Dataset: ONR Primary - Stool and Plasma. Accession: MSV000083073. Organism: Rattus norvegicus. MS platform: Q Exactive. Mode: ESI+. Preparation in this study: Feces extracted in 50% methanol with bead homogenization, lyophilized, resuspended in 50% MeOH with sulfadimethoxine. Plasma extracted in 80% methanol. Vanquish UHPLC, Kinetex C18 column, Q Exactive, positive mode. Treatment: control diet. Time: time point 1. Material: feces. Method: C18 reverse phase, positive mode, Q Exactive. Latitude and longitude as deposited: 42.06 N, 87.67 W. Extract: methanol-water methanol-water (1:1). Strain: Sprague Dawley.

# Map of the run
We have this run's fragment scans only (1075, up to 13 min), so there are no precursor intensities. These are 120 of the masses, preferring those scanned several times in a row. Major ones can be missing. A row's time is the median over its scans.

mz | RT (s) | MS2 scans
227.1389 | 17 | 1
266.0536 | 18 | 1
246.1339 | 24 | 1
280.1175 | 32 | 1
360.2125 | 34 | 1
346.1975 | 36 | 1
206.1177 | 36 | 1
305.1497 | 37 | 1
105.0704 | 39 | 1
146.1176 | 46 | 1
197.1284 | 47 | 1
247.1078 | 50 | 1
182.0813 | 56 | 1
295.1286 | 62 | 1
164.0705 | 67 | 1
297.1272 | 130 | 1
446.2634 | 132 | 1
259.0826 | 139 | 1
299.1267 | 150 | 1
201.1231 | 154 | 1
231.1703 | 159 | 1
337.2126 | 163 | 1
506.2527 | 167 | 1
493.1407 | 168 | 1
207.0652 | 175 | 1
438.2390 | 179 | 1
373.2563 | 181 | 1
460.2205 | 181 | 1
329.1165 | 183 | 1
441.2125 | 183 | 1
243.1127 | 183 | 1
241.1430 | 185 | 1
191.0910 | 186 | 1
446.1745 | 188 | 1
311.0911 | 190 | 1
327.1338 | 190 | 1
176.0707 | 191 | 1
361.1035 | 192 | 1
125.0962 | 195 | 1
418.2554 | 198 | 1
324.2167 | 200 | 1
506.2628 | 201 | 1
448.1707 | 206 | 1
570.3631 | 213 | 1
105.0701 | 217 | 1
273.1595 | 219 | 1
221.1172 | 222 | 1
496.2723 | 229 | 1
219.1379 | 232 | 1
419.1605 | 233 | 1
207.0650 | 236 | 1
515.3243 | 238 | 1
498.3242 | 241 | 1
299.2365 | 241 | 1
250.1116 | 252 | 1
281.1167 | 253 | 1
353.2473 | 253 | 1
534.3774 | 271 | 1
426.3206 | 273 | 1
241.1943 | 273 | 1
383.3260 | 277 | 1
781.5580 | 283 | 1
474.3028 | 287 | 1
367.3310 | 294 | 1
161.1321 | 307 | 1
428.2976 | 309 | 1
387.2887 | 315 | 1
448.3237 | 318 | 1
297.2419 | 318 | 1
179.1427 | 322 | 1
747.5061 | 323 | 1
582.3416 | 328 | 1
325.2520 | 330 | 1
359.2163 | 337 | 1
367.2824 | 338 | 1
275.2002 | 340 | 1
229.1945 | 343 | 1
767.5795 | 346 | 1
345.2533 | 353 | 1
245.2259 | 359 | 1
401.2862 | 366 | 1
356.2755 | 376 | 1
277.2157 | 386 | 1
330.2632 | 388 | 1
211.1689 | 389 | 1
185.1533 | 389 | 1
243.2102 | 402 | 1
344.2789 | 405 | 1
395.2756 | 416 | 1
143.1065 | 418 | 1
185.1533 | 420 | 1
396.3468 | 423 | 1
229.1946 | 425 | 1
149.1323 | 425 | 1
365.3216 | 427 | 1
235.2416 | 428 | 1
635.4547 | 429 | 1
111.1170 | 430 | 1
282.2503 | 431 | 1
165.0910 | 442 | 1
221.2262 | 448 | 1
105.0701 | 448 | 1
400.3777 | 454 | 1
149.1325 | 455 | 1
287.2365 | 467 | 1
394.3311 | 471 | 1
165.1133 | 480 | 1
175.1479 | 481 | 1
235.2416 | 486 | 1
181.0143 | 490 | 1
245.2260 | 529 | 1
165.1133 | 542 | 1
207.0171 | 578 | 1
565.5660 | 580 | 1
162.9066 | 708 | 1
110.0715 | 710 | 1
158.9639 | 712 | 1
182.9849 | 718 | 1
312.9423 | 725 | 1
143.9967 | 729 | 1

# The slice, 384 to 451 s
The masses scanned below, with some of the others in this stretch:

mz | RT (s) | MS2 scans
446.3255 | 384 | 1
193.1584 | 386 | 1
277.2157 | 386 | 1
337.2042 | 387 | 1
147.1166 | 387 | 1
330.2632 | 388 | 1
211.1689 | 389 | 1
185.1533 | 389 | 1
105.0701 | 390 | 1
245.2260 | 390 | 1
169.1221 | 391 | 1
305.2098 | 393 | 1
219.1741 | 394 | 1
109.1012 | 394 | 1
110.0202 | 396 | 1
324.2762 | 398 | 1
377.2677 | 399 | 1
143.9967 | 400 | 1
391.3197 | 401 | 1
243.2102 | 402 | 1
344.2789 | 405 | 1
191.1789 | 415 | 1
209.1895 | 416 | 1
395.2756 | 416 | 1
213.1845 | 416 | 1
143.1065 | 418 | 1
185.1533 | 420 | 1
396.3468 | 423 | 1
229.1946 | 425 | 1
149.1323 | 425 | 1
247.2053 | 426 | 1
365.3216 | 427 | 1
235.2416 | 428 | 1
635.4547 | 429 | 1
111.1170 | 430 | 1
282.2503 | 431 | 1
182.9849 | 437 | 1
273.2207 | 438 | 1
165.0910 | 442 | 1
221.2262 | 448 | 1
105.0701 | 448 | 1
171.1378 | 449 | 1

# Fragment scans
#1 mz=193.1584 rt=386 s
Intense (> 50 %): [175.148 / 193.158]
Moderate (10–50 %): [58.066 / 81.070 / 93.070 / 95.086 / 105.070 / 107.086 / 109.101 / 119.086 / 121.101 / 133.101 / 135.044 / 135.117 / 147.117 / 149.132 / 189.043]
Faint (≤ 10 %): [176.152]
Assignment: C13H21O+; most likely C13H20O as [M+H]+. No structure assigned.
Peak formulas, by exact mass: 81.070 C6H9+; 93.070 C7H9+; 95.086 C7H11+ loss of C6H10O; 105.070 C8H9+ loss of C5H12O; 107.086 C8H11+ loss of C5H10O; 109.101 C8H13+ loss of C5H8O; 119.086 C9H11+ loss of C4H10O; 121.101 C9H13+ loss of C4H8O; 133.101 C10H13+ loss of C3H8O; 135.117 C10H15+ loss of C3H6O; 147.117 C11H15+ loss of C2H6O; 149.132 C11H17+ loss of C2H4O; 175.148 C13H19+ loss of H2O; 193.158 C13H21O+ (precursor)

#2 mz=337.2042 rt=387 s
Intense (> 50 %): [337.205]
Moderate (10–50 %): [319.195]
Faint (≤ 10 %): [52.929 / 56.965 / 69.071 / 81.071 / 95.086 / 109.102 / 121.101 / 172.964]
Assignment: Losses from the precursor: H2O to 319.195. Fragments with one fitting formula: 121.101 C9H13+, 109.102 C8H13+, 95.086 C7H11+, 81.071 C6H9+. Ranked ion formulas (unconfirmed): C16H33O5S+ 0.17.

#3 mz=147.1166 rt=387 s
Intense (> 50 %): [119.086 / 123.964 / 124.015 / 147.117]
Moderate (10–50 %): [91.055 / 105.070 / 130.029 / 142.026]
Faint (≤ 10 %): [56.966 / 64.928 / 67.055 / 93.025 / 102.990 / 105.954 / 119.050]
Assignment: Tentative composition C11H15+.

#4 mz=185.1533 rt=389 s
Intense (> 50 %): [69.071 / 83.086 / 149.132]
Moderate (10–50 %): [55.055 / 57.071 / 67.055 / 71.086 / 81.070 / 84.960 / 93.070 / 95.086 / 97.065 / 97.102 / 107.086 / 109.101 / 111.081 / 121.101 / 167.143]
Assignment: [M+H]+ of C11H20O2; probably delta-Undecalactone, CCCCCCC1CCCC(=O)O1 or a near isomer.
Ranked candidates: delta-Undecalactone, CCCCCCC1CCCC(=O)O1 as [M+H]+ (0.31); 11-hydroxyundecanoic acid, O=C(O)CCCCCCCCCCO as [M+H-H2O]+ (0.06); CCCCCCC1(C)CCC(=O)O1 as [M+H]+ (0.04); not listed (0.59)
Peak formulas, by exact mass: 55.055 C4H7+; 57.071 C4H9+; 67.055 C5H7+; 69.071 C5H9+; 71.086 C5H11+; 81.070 C6H9+; 83.086 C6H11+; 93.070 C7H9+; 95.086 C7H11+ loss of C4H10O2; 97.065 C6H9O+ loss of C5H12O; 97.102 C7H13+ loss of C4H8O2; 107.086 C8H11+; 109.101 C8H13+ loss of C3H8O2; 111.081 C7H11O+ loss of C4H10O; 121.101 C9H13+; 149.132 C11H17+ loss of 2 H2O; 167.143 C11H19O+ loss of H2O

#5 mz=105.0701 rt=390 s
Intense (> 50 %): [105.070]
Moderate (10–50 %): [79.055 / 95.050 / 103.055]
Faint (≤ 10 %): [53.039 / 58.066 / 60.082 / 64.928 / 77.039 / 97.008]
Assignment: Ion formula C8H9+; adduct and structure open.

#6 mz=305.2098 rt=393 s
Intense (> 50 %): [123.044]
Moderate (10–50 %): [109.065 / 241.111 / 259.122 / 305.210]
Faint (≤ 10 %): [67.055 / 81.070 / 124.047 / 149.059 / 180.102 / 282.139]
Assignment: Tentative composition C19H29O3+.
Peak formulas, by exact mass: 67.055 C5H7+; 81.070 C6H9+; 109.065 C7H9O+; 123.044 C7H7O2+; 149.059 C9H9O2+; 305.210 C19H29O3+ (precursor)

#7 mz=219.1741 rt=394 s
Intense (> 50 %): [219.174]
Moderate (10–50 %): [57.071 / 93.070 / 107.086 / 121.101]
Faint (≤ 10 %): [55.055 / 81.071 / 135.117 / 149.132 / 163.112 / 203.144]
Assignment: C15H23O+; most likely C15H22O as [M+H]+. No structure assigned.
Ranked candidates for C15H22O [M+H]+: 3,5-Di-tert-butylbenzaldehyde, CC(C)(C)c1cc(C=O)cc(C(C)(C)C)c1 (0.16); not listed (0.84)
Peak formulas, by exact mass: 55.055 C4H7+; 57.071 C4H9+; 81.071 C6H9+; 93.070 C7H9+; 107.086 C8H11+; 121.101 C9H13+ loss of C6H10O; 135.117 C10H15+ loss of C5H8O; 149.132 C11H17+ loss of C4H6O; 163.112 C11H15O+ loss of C4H8; 203.144 C14H19O+ loss of CH4; 219.174 C15H23O+ (precursor)

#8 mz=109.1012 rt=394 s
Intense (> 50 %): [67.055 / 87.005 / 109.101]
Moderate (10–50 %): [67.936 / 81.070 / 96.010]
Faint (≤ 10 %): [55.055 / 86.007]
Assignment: Ion formula C8H13+; adduct and structure open.

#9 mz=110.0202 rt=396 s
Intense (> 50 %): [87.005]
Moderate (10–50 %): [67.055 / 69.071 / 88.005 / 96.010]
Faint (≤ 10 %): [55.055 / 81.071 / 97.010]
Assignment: Not annotated.

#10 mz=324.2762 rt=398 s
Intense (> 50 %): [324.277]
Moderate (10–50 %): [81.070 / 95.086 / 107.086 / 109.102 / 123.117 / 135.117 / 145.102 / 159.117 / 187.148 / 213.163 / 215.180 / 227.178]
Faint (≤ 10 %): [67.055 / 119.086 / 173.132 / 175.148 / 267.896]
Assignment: Tentative composition C24H35+. The selected precursor is its M+1 isotope peak.

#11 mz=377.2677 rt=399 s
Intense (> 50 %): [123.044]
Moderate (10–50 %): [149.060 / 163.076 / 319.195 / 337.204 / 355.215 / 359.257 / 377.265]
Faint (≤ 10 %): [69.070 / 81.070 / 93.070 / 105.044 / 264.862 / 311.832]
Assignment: Tentatively 9'-Carboxy-gamma-chromanol, Cc1c(O)cc2c(c1C)OC(C)(CCCC(C)CCCC(C)C(=O)O)CC2 (C23H36O4, [M+H]+). This scan alone may not settle the call.
Ranked candidates for C23H36O4 [M+H]+: 9'-Carboxy-gamma-chromanol, Cc1c(O)cc2c(c1C)OC(C)(CCCC(C)CCCC(C)C(=O)O)CC2 (0.63); not listed (0.37)
Peak formulas, by exact mass: 69.070 C5H9+; 81.070 C6H9+; 93.070 C7H9+; 123.044 C7H7O2+; 149.060 C9H9O2+; 163.076 C10H11O2+; 377.265 C23H37O4+ (precursor)

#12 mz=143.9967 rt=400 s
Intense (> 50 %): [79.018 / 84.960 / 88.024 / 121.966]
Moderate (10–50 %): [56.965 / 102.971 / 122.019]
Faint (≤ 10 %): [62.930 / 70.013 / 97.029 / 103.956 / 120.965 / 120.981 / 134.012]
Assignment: Fragments with one fitting formula: 97.029 C5H5O2+, 79.018 C5H3O+.

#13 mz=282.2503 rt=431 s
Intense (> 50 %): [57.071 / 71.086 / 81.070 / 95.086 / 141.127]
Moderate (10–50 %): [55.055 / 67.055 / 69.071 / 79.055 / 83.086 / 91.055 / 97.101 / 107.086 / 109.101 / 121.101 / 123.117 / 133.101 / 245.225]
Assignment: Tentative composition C18H33O2+. The selected precursor is its M+1 isotope peak.

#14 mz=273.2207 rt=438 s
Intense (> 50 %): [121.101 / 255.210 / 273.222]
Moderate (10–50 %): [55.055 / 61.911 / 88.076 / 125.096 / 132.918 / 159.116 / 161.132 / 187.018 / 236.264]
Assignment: C19H29O+; most likely C19H28O as [M+H]+. No structure assigned.

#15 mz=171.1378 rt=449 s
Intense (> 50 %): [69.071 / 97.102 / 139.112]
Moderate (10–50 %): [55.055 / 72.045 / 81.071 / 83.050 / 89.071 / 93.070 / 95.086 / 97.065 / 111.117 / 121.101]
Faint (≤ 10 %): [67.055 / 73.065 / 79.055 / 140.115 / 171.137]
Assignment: Tentatively the lipid FA 9:1 methyl ester (C10H18O2, [M+H]+).
Peak formulas, by exact mass: 55.055 C4H7+; 67.055 C5H7+; 69.071 C5H9+; 73.065 C4H9O+ loss of C6H10O; 79.055 C6H7+; 81.071 C6H9+ loss of C4H10O2; 83.050 C5H7O+ loss of C5H12O; 93.070 C7H9+; 95.086 C7H11+ loss of C3H8O2; 97.065 C6H9O+ loss of C4H10O; 97.102 C7H13+ loss of C3H6O2; 111.117 C8H15+ loss of C2H4O2; 121.101 C9H13+; 139.112 C9H15O+ loss of CH4O; 171.137 C10H19O2+ (precursor)

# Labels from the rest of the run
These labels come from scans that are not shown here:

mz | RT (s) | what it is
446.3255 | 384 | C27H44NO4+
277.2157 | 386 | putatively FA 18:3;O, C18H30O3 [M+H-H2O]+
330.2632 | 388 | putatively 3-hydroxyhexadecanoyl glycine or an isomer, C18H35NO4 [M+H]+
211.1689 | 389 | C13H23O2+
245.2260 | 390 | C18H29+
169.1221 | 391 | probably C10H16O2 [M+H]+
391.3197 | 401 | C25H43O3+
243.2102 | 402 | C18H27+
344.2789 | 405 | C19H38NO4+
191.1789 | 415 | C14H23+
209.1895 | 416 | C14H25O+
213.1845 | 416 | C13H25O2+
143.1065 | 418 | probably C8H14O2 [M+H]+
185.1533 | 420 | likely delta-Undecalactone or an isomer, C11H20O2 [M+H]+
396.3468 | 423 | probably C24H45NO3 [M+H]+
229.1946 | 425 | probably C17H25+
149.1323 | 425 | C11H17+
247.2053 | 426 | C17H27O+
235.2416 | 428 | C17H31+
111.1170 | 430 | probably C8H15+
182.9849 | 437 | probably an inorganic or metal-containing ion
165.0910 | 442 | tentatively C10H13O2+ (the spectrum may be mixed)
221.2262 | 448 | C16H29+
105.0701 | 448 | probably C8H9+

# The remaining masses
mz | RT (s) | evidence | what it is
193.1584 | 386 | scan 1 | probably C13H20O [M+H]+
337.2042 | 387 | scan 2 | unknown
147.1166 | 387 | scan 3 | tentatively C11H15+
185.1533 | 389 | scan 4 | likely delta-Undecalactone or an isomer, C11H20O2 [M+H]+
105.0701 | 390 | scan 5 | probably C8H9+
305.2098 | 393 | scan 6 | tentatively C19H29O3+
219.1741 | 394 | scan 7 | probably C15H22O [M+H]+
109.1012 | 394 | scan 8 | probably C8H13+
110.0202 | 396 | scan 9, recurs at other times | unknown (perhaps background, or a peak's tail)
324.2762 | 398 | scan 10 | perhaps an isotope peak of C24H35+
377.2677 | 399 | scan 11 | tentatively 9'-Carboxy-gamma-chromanol, C23H36O4 [M+H]+
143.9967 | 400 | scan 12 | unknown
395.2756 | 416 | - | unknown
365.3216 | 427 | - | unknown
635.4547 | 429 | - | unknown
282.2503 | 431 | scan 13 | perhaps an isotope peak of C18H33O2+
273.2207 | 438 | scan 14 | probably C19H28O [M+H]+
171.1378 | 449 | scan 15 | tentatively FA 9:1 methyl ester, C10H18O2 [M+H]+